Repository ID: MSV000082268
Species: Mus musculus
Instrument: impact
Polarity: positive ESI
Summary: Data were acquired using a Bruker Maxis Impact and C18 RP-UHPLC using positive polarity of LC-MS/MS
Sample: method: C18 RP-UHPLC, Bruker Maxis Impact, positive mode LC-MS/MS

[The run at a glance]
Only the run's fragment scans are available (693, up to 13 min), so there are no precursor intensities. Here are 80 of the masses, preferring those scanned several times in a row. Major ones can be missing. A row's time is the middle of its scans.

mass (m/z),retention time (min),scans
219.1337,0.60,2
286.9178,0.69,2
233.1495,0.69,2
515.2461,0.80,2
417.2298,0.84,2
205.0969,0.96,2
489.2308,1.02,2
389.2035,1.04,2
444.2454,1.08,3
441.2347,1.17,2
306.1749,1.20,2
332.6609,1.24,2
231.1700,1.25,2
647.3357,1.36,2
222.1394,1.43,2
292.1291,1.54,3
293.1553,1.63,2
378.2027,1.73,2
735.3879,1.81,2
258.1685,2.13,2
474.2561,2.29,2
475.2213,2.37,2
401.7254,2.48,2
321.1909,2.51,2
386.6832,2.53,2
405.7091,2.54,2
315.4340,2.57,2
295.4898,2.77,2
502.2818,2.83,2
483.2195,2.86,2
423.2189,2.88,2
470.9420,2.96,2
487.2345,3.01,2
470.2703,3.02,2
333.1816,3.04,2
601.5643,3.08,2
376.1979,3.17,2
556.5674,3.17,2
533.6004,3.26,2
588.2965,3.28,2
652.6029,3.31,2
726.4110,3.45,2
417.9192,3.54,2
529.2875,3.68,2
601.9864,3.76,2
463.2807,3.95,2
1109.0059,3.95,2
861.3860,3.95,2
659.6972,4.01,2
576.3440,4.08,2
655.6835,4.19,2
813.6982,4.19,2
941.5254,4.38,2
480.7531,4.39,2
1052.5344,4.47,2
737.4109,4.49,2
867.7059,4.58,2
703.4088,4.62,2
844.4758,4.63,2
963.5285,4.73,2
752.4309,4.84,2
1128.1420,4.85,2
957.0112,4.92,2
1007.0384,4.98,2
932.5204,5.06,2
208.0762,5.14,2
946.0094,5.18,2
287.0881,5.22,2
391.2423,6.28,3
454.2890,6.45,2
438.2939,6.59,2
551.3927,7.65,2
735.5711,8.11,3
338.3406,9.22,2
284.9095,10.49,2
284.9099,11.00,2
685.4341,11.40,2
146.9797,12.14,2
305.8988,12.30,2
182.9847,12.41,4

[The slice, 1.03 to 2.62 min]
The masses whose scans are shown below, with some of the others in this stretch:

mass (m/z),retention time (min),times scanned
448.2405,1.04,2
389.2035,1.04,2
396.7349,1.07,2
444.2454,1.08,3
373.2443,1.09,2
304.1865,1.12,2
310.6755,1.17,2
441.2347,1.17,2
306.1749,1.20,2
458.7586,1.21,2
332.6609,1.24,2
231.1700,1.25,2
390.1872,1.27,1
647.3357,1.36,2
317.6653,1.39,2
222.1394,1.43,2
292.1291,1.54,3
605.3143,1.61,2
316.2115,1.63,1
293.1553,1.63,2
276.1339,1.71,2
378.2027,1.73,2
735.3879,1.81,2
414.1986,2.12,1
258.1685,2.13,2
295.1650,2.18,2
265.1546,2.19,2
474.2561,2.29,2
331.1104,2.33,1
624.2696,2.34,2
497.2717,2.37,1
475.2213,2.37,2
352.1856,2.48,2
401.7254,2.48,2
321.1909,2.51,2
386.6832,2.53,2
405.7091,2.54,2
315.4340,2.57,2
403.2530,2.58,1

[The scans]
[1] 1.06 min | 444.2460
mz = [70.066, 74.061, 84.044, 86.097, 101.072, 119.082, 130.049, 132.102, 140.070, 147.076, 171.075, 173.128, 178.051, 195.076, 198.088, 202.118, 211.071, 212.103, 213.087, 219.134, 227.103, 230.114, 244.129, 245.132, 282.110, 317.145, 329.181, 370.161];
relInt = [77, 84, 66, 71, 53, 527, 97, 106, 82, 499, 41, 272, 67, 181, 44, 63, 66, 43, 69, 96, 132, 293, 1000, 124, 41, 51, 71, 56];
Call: Best ion formula, uncertain: C19H34N5O7+.
Annotated peaks: m/z 370.161 C16H24N3O7+ (C3H10N2 lost) | m/z 329.181 C14H25N4O5+ | m/z 244.129 C10H18N3O4+ | m/z 230.114 C9H16N3O4+ | m/z 227.103 C10H15N2O4+ | m/z 219.134 C9H19N2O4+ | m/z 213.087 C9H13N2O4+ | m/z 212.103 C9H14N3O3+ | m/z 211.071 C9H11N2O4+ | m/z 202.118 C8H16N3O3+ | m/z 195.076 C9H11N2O3+ | m/z 178.051 C9H8NO3+ | m/z 173.128 C8H17N2O2+ | m/z 171.075 C7H11N2O3+ | m/z 147.076 C5H11N2O3+ | m/z 140.070 C7H10NO2+ | m/z 132.102 C6H14NO2+ | m/z 130.049 C5H8NO3+ | m/z 119.082 C4H11N2O2+ | m/z 101.072 C4H9N2O+ | m/z 86.097 C5H12N+ | m/z 84.044 C4H6NO+ | m/z 74.061 C3H8NO+ | m/z 70.066 C4H8N+

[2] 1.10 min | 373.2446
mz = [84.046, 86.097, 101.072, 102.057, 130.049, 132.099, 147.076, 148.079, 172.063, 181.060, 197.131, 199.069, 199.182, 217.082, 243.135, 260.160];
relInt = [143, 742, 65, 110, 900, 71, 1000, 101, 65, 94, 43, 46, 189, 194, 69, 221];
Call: C17H33N4O5+; most likely C17H32N4O5 as [M+H]+. No structure assigned. Likely class: Polypeptides.
Chance of each structure for C17H32N4O5 [M+H]+: Leu-Leu-Gln, CC(C)CC(N)C(=O)NC(CC(C)C)C(=O)NC(CCC(N)=O)C(=O)O: 12% | Ile-Ile-Gln, CCC(C)C(N)C(=O)NC(C(=O)NC(CCC(N)=O)C(=O)O)C(C)CC: 9% | Leu-Ile-Gln, CCC(C)C(NC(=O)C(N)CC(C)C)C(=O)NC(CCC(N)=O)C(=O)O: 8% | Ile-Leu-Gln, CCC(C)C(N)C(=O)NC(CC(C)C)C(=O)NC(CCC(N)=O)C(=O)O: 7% | none of these: 64%
Annotated peaks: m/z 260.160 C11H22N3O4+ | m/z 217.082 C8H13N2O5+ | m/z 199.182 C11H23N2O+ | m/z 199.069 C8H11N2O4+ | m/z 197.131 C15H17+ | m/z 181.060 C8H9N2O3+ | m/z 147.076 C5H11N2O3+ | m/z 130.049 C5H8NO3+ | m/z 101.072 C4H9N2O+ | m/z 86.097 C5H12N+

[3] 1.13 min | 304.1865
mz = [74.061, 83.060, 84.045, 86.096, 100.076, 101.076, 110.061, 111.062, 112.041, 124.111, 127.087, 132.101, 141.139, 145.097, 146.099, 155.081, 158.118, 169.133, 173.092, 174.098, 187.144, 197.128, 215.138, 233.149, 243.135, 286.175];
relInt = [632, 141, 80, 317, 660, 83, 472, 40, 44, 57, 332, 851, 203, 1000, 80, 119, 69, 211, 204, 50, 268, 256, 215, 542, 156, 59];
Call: Best ion formula, uncertain: C13H26N3O5+. This scan alone may not settle the call.
Chance of each structure for C13H25N3O5 [M+H]+: Ala-Thr-Leu, CC(C)CC(NC(=O)C(NC(=O)C(C)N)C(C)O)C(=O)O: 11% | Ala-Thr-Ile, CCC(C)C(NC(=O)C(NC(=O)C(C)N)C(C)O)C(=O)O: 4% | none of these: 85%
Annotated peaks: m/z 286.175 C13H24N3O4+ (H2O lost) | m/z 243.135 C11H19N2O4+ (C2H7NO lost) | m/z 233.149 C10H21N2O4+ (C3H5NO lost) | m/z 215.138 C10H19N2O3+ (C3H7NO2 lost) | m/z 197.128 C10H17N2O2+ | m/z 187.144 C9H19N2O2+ | m/z 173.092 C7H13N2O3+ | m/z 169.133 C9H17N2O+ | m/z 158.118 C8H16NO2+ | m/z 155.081 C7H11N2O2+ | m/z 145.097 C6H13N2O2+ | m/z 141.139 C8H17N2+ | m/z 132.101 C6H14NO2+ | m/z 127.087 C6H11N2O+ | m/z 124.111 C8H14N+ | m/z 112.041 C5H6NO2+ | m/z 110.061 C6H8NO+ | m/z 100.076 C5H10NO+ | m/z 86.096 C5H12N+ | m/z 84.045 C4H6NO+ | m/z 83.060 C4H7N2+ | m/z 74.061 C3H8NO+

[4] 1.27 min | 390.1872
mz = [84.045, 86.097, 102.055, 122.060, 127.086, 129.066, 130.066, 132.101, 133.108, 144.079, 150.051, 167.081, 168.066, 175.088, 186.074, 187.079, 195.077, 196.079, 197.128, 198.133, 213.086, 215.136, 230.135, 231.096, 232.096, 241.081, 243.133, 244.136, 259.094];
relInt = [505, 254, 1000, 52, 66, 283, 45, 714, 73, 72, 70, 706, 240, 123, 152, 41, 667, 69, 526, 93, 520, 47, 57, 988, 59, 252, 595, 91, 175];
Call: [M+H]+ of C16H27N3O8; a weak lead is Glu-Glu-Ile, CCC(C)C(NC(=O)C(CCC(=O)O)NC(=O)C(N)CCC(=O)O)C(=O)O or something close to it.
Annotated peaks: m/z 243.133 C11H19N2O4+ | m/z 241.081 C10H13N2O5+ | m/z 232.096 C13H14NO3+ | m/z 231.096 C9H15N2O5+ | m/z 230.135 C11H20NO4+ | m/z 215.136 C10H19N2O3+ | m/z 213.086 C9H13N2O4+ | m/z 197.128 C10H17N2O2+ | m/z 195.077 C9H11N2O3+ | m/z 186.074 C8H12NO4+ | m/z 175.088 C10H11N2O+ | m/z 168.066 C8H10NO3+ | m/z 167.081 C8H11N2O2+ | m/z 150.051 C3H8N3O4+ | m/z 144.079 C10H10N+ | m/z 132.101 C6H14NO2+ | m/z 129.066 C5H9N2O2+ | m/z 127.086 C6H11N2O+ | m/z 122.060 C7H8NO+ | m/z 102.055 C4H8NO2+ | m/z 86.097 C5H12N+ | m/z 84.045 C4H6NO+

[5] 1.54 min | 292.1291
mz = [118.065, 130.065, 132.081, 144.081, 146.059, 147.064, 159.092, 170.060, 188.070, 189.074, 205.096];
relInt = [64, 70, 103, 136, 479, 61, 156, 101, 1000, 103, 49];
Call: [M+H]+ of C14H17N3O4; a weak lead is NC(CO)C(=O)NC(Cc1c[nH]c2ccccc12)C(=O)O or something close to it. Likely class: Carboxylic acids and derivatives.
Annotated peaks: m/z 205.096 C11H13N2O2+ (C3H5NO2 lost) | m/z 188.070 C11H10NO2+ | m/z 170.060 C11H8NO+ | m/z 159.092 C10H11N2+ | m/z 146.059 C9H8NO+ | m/z 144.081 C10H10N+ | m/z 132.081 C9H10N+ | m/z 130.065 C9H8N+ | m/z 118.065 C8H8N+

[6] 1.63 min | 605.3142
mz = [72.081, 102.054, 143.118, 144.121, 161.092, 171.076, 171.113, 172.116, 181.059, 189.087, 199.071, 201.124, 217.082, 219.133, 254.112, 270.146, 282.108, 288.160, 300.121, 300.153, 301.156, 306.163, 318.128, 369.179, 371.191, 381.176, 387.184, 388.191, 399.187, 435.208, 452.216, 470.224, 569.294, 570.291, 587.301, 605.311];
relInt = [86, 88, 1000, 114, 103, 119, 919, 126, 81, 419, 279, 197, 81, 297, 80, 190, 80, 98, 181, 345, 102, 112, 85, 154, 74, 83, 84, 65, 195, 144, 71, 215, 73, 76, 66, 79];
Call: C25H45N6O11+; most likely C25H44N6O11 as [M+H]+. No structure assigned.
Annotated peaks: m/z 605.311 C25H45N6O11+ (precursor) | m/z 587.301 C25H43N6O10+ (H2O lost) | m/z 569.294 C25H41N6O9+ (2 H2O lost) | m/z 470.224 C20H32N5O8+ | m/z 452.216 C19H34NO11+ | m/z 369.179 C16H25N4O6+ | m/z 306.163 C12H24N3O6+ | m/z 288.160 C17H22NO3+ | m/z 282.108 C12H16N3O5+ | m/z 254.112 C11H16N3O4+ | m/z 201.124 C9H17N2O3+ | m/z 171.113 C8H15N2O2+ | m/z 171.076 C7H11N2O3+ | m/z 161.092 C6H13N2O3+ | m/z 143.118 C7H15N2O+ | m/z 102.054 C4H8NO2+ | m/z 72.081 C4H10N+

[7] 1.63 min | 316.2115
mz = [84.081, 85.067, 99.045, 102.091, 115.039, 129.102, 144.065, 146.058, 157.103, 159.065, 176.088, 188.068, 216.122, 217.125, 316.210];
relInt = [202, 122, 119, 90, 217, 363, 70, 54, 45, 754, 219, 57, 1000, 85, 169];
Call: Tentatively COC(=O)CCC(=O)OCCN1C(C)(C)CC(O)CC1(C)C (C16H29NO5, [M+H]+).
Chance of each structure for C16H29NO5 [M+H]+: COC(=O)CCC(=O)OCCN1C(C)(C)CC(O)CC1(C)C: 63% | C=C(CC(=O)OC)OOCCN1C(C)(C)CC(O)CC1(C)C: 6% | COC(=O)CCC(=O)OCCN1C(C)(C)CCC(O)C1(C)C: 3% | none of these: 28%
Annotated peaks: m/z 316.210 C16H30NO5+ (precursor) | m/z 216.122 C10H18NO4+ | m/z 159.065 C7H11O4+ | m/z 146.058 C9H8NO+ | m/z 144.065 C6H10NO3+ | m/z 115.039 C5H7O3+ | m/z 102.091 C5H12NO+ | m/z 99.045 C5H7O2+ | m/z 84.081 C5H10N+

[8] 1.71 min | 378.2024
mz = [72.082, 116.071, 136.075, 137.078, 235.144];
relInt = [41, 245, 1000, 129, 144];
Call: [M+H]+ of C19H27N3O5; probably Tyr-Val-Pro, CC(C)C(NC(=O)C(N)Cc1ccc(O)cc1)C(=O)N1CCCC1C(=O)O or a near isomer. Likely class: Carboxylic acids and derivatives.
Annotated peaks: m/z 235.144 C13H19N2O2+ | m/z 136.075 C8H10NO+ | m/z 116.071 C5H10NO2+ | m/z 72.082 C4H10N+

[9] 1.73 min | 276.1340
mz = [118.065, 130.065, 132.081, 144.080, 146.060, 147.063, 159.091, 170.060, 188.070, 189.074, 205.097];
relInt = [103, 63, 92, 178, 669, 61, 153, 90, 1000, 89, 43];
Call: [M+H]+ of C14H17N3O3; probably Alanyl-tryptophan, CC(N)C(=O)NC(Cc1c[nH]c2ccccc12)C(=O)O or a near isomer. Likely class: Carboxylic acids and derivatives.
Annotated peaks: m/z 205.097 C11H13N2O2+ (C3H5NO lost) | m/z 188.070 C11H10NO2+ (C3H8N2O lost) | m/z 170.060 C11H8NO+ | m/z 159.091 C10H11N2+ | m/z 146.060 C9H8NO+ | m/z 144.080 C10H10N+ | m/z 132.081 C9H10N+ | m/z 130.065 C9H8N+ | m/z 118.065 C8H8N+

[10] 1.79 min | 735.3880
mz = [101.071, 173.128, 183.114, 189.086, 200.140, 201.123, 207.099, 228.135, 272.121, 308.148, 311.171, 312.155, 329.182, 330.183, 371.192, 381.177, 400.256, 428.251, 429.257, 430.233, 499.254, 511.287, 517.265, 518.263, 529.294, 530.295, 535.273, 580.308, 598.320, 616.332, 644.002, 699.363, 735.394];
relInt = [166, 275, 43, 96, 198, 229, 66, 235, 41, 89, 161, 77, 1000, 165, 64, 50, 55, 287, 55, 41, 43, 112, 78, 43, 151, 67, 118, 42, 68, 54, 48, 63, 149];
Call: Best ion formula, uncertain: C30H55N8O13+.
Annotated peaks: m/z 735.394 C30H55N8O13+ (precursor) | m/z 699.363 C30H51N8O11+ (2 H2O lost) | m/z 201.123 C9H17N2O3+ | m/z 200.140 C9H18N3O2+ | m/z 183.114 C9H15N2O2+ | m/z 173.128 C8H17N2O2+ | m/z 101.071 C4H9N2O+

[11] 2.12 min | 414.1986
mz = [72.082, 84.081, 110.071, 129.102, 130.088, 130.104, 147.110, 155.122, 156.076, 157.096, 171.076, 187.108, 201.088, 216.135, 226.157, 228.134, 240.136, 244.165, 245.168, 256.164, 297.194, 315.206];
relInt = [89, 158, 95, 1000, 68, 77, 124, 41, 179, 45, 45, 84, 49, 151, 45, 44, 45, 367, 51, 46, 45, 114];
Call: Best ion formula, uncertain: C17H28N5O7+. The call may need more than this one scan.
Annotated peaks: m/z 297.194 C14H25N4O3+ | m/z 256.164 C12H22N3O3+ | m/z 244.165 C11H22N3O3+ | m/z 228.134 C10H18N3O3+ | m/z 201.088 C8H13N2O4+ | m/z 187.108 C8H15N2O3+ | m/z 171.076 C7H11N2O3+ | m/z 157.096 C7H13N2O2+ | m/z 156.076 C6H10N3O2+ | m/z 110.071 C5H8N3+ | m/z 84.081 C5H10N+ | m/z 72.082 C4H10N+

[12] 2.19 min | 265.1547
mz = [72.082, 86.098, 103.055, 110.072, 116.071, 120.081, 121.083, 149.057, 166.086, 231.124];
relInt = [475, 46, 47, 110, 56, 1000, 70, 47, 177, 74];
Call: C14H21N2O3+; most likely C14H20N2O3 as [M+H]+. No structure assigned. Likely class: Carboxylic acids and derivatives.
Chance of each structure for C14H20N2O3 [M+H]+: Valylphenylalanine, CC(C)C(N)C(=O)NC(Cc1ccccc1)C(=O)O: 10% | none of these: 90%
Annotated peaks: m/z 166.086 C9H12NO2+ (C5H9NO lost) | m/z 116.071 C5H10NO2+ | m/z 103.055 C8H7+ | m/z 72.082 C4H10N+

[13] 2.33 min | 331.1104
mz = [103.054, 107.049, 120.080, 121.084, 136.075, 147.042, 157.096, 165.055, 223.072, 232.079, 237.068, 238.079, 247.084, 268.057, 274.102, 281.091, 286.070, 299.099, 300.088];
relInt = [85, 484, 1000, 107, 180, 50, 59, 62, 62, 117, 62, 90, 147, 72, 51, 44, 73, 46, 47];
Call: C17H19N2O3S+; most likely C17H18N2O3S as [M+H]+. No structure assigned.
Annotated peaks: m/z 247.084 C16H11N2O+ | m/z 237.068 C11H13N2O2S+ (C6H6O lost) | m/z 232.079 C13H14NOS+ (C4H5NO2 lost) | m/z 165.055 C9H9O3+ | m/z 157.096 C7H13N2O2+ | m/z 147.042 C9H7O2+ | m/z 136.075 C8H10NO+ | m/z 107.049 C7H7O+ | m/z 103.054 C8H7+

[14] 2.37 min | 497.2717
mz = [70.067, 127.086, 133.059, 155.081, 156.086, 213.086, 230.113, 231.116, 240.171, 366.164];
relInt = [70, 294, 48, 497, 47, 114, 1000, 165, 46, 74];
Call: [M+H]+ of C22H36N6O7; a weak lead is CCC(C)C(NC(=O)C1CCCN1C(=O)CN)C(=O)N1CCCC1C(=O)NC(CC(N)=O)C(=O)O or something close to it. Likely class: Polypeptides.
Annotated peaks: m/z 366.164 C17H24N3O6+ | m/z 240.171 C12H22N3O2+ | m/z 230.113 C9H16N3O4+ | m/z 155.081 C7H11N2O2+ | m/z 133.059 C4H9N2O3+ | m/z 127.086 C6H11N2O+ | m/z 70.067 C4H8N+

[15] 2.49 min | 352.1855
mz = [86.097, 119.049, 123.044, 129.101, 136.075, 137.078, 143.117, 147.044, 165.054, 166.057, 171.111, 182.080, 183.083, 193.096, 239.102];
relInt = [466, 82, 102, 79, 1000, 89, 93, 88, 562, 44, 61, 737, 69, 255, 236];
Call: [M+H]+ of C17H25N3O5; a weak lead is Leu-Gly-Tyr, CC(C)CC(N)C(=O)NCC(=O)NC(Cc1ccc(O)cc1)C(=O)O or something close to it. Likely class: Polypeptides.
Annotated peaks: m/z 239.102 C11H15N2O4+ | m/z 193.096 C10H13N2O2+ | m/z 182.080 C9H12NO3+ | m/z 171.111 C8H15N2O2+ | m/z 165.054 C9H9O3+ | m/z 147.044 C9H7O2+ | m/z 143.117 C7H15N2O+ | m/z 136.075 C8H10NO+ | m/z 123.044 C7H7O2+ | m/z 119.049 C8H7O+ | m/z 86.097 C5H12N+

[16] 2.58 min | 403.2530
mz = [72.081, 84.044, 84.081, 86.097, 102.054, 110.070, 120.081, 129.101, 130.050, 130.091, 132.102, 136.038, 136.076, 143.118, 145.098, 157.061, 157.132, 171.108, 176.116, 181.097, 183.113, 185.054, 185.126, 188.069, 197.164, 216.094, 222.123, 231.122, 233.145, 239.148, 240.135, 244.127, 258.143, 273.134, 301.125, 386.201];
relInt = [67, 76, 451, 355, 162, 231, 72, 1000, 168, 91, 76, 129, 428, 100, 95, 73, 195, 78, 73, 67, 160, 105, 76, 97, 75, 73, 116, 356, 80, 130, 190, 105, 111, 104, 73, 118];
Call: C18H35N4O6+; most likely C18H34N4O6 as [M+H]+. No structure assigned. This scan alone may not settle the call.
Annotated peaks: m/z 273.134 C13H21O6+ | m/z 258.143 C11H20N3O4+ | m/z 244.127 C10H18N3O4+ | m/z 240.135 C11H18N3O3+ | m/z 231.122 C11H19O5+ | m/z 197.164 C11H21N2O+ | m/z 188.069 C11H10NO2+ | m/z 185.126 C9H17N2O2+ | m/z 185.054 C7H9N2O4+ | m/z 183.113 C9H15N2O2+ | m/z 181.097 C9H13N2O2+ | m/z 157.132 C8H17N2O+ | m/z 157.061 C6H9N2O3+ | m/z 145.098 C6H13N2O2+ | m/z 143.118 C7H15N2O+ | m/z 136.076 C8H10NO+ | m/z 136.038 C7H6NO2+ | m/z 132.102 C6H14NO2+ | m/z 130.050 C5H8NO3+ | m/z 110.070 C5H8N3+ | m/z 102.054 C4H8NO2+ | m/z 86.097 C5H12N+ | m/z 84.081 C5H10N+ | m/z 84.044 C4H6NO+ | m/z 72.081 C4H10N+

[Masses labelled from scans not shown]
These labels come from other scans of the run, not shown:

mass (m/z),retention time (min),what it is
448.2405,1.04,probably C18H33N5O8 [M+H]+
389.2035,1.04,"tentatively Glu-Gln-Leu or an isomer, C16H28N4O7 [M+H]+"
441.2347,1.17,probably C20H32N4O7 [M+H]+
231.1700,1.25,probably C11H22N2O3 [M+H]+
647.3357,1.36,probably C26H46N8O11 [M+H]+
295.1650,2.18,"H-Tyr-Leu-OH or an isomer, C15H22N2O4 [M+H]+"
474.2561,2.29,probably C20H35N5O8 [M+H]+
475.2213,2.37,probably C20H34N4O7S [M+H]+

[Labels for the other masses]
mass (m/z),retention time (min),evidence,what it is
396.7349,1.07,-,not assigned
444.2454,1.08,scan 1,tentatively C19H34N5O7+
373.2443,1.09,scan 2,probably C17H32N4O5 [M+H]+
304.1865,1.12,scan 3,tentatively C13H26N3O5+
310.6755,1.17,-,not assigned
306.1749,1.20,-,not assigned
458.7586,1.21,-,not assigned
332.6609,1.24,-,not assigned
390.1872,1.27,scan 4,"tentatively Glu-Glu-Ile or an isomer, C16H27N3O8 [M+H]+"
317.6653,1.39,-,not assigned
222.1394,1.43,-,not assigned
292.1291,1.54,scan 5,"tentatively NC(CO)C(=O)NC(Cc1c[nH]c2ccccc12)C(=O)O or an isomer, C14H17N3O4 [M+H]+"
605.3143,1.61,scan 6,probably C25H44N6O11 [M+H]+
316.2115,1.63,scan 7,"tentatively COC(=O)CCC(=O)OCCN1C(C)(C)CC(O)CC1(C)C, C16H29NO5 [M+H]+, usually a lab contaminant"
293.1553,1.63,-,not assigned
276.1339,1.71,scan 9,"likely Alanyl-tryptophan or an isomer, C14H17N3O3 [M+H]+"
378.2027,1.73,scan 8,"likely Tyr-Val-Pro or an isomer, C19H27N3O5 [M+H]+"
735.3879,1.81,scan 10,tentatively C30H55N8O13+
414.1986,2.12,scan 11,tentatively C17H28N5O7+
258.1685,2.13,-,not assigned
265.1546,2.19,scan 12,probably C14H20N2O3 [M+H]+
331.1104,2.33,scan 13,probably C17H18N2O3S [M+H]+
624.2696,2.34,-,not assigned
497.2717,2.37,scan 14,"tentatively CCC(C)C(NC(=O)C1CCCN1C(=O)CN)C(=O)N1CCCC1C(=O)NC(CC(N)=O)C(=O)O or an isomer, C22H36N6O7 [M+H]+"
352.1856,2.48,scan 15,"tentatively Leu-Gly-Tyr or an isomer, C17H25N3O5 [M+H]+"
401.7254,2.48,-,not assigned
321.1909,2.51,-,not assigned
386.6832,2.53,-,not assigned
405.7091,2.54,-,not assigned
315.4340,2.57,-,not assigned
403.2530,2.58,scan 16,probably C18H34N4O6 [M+H]+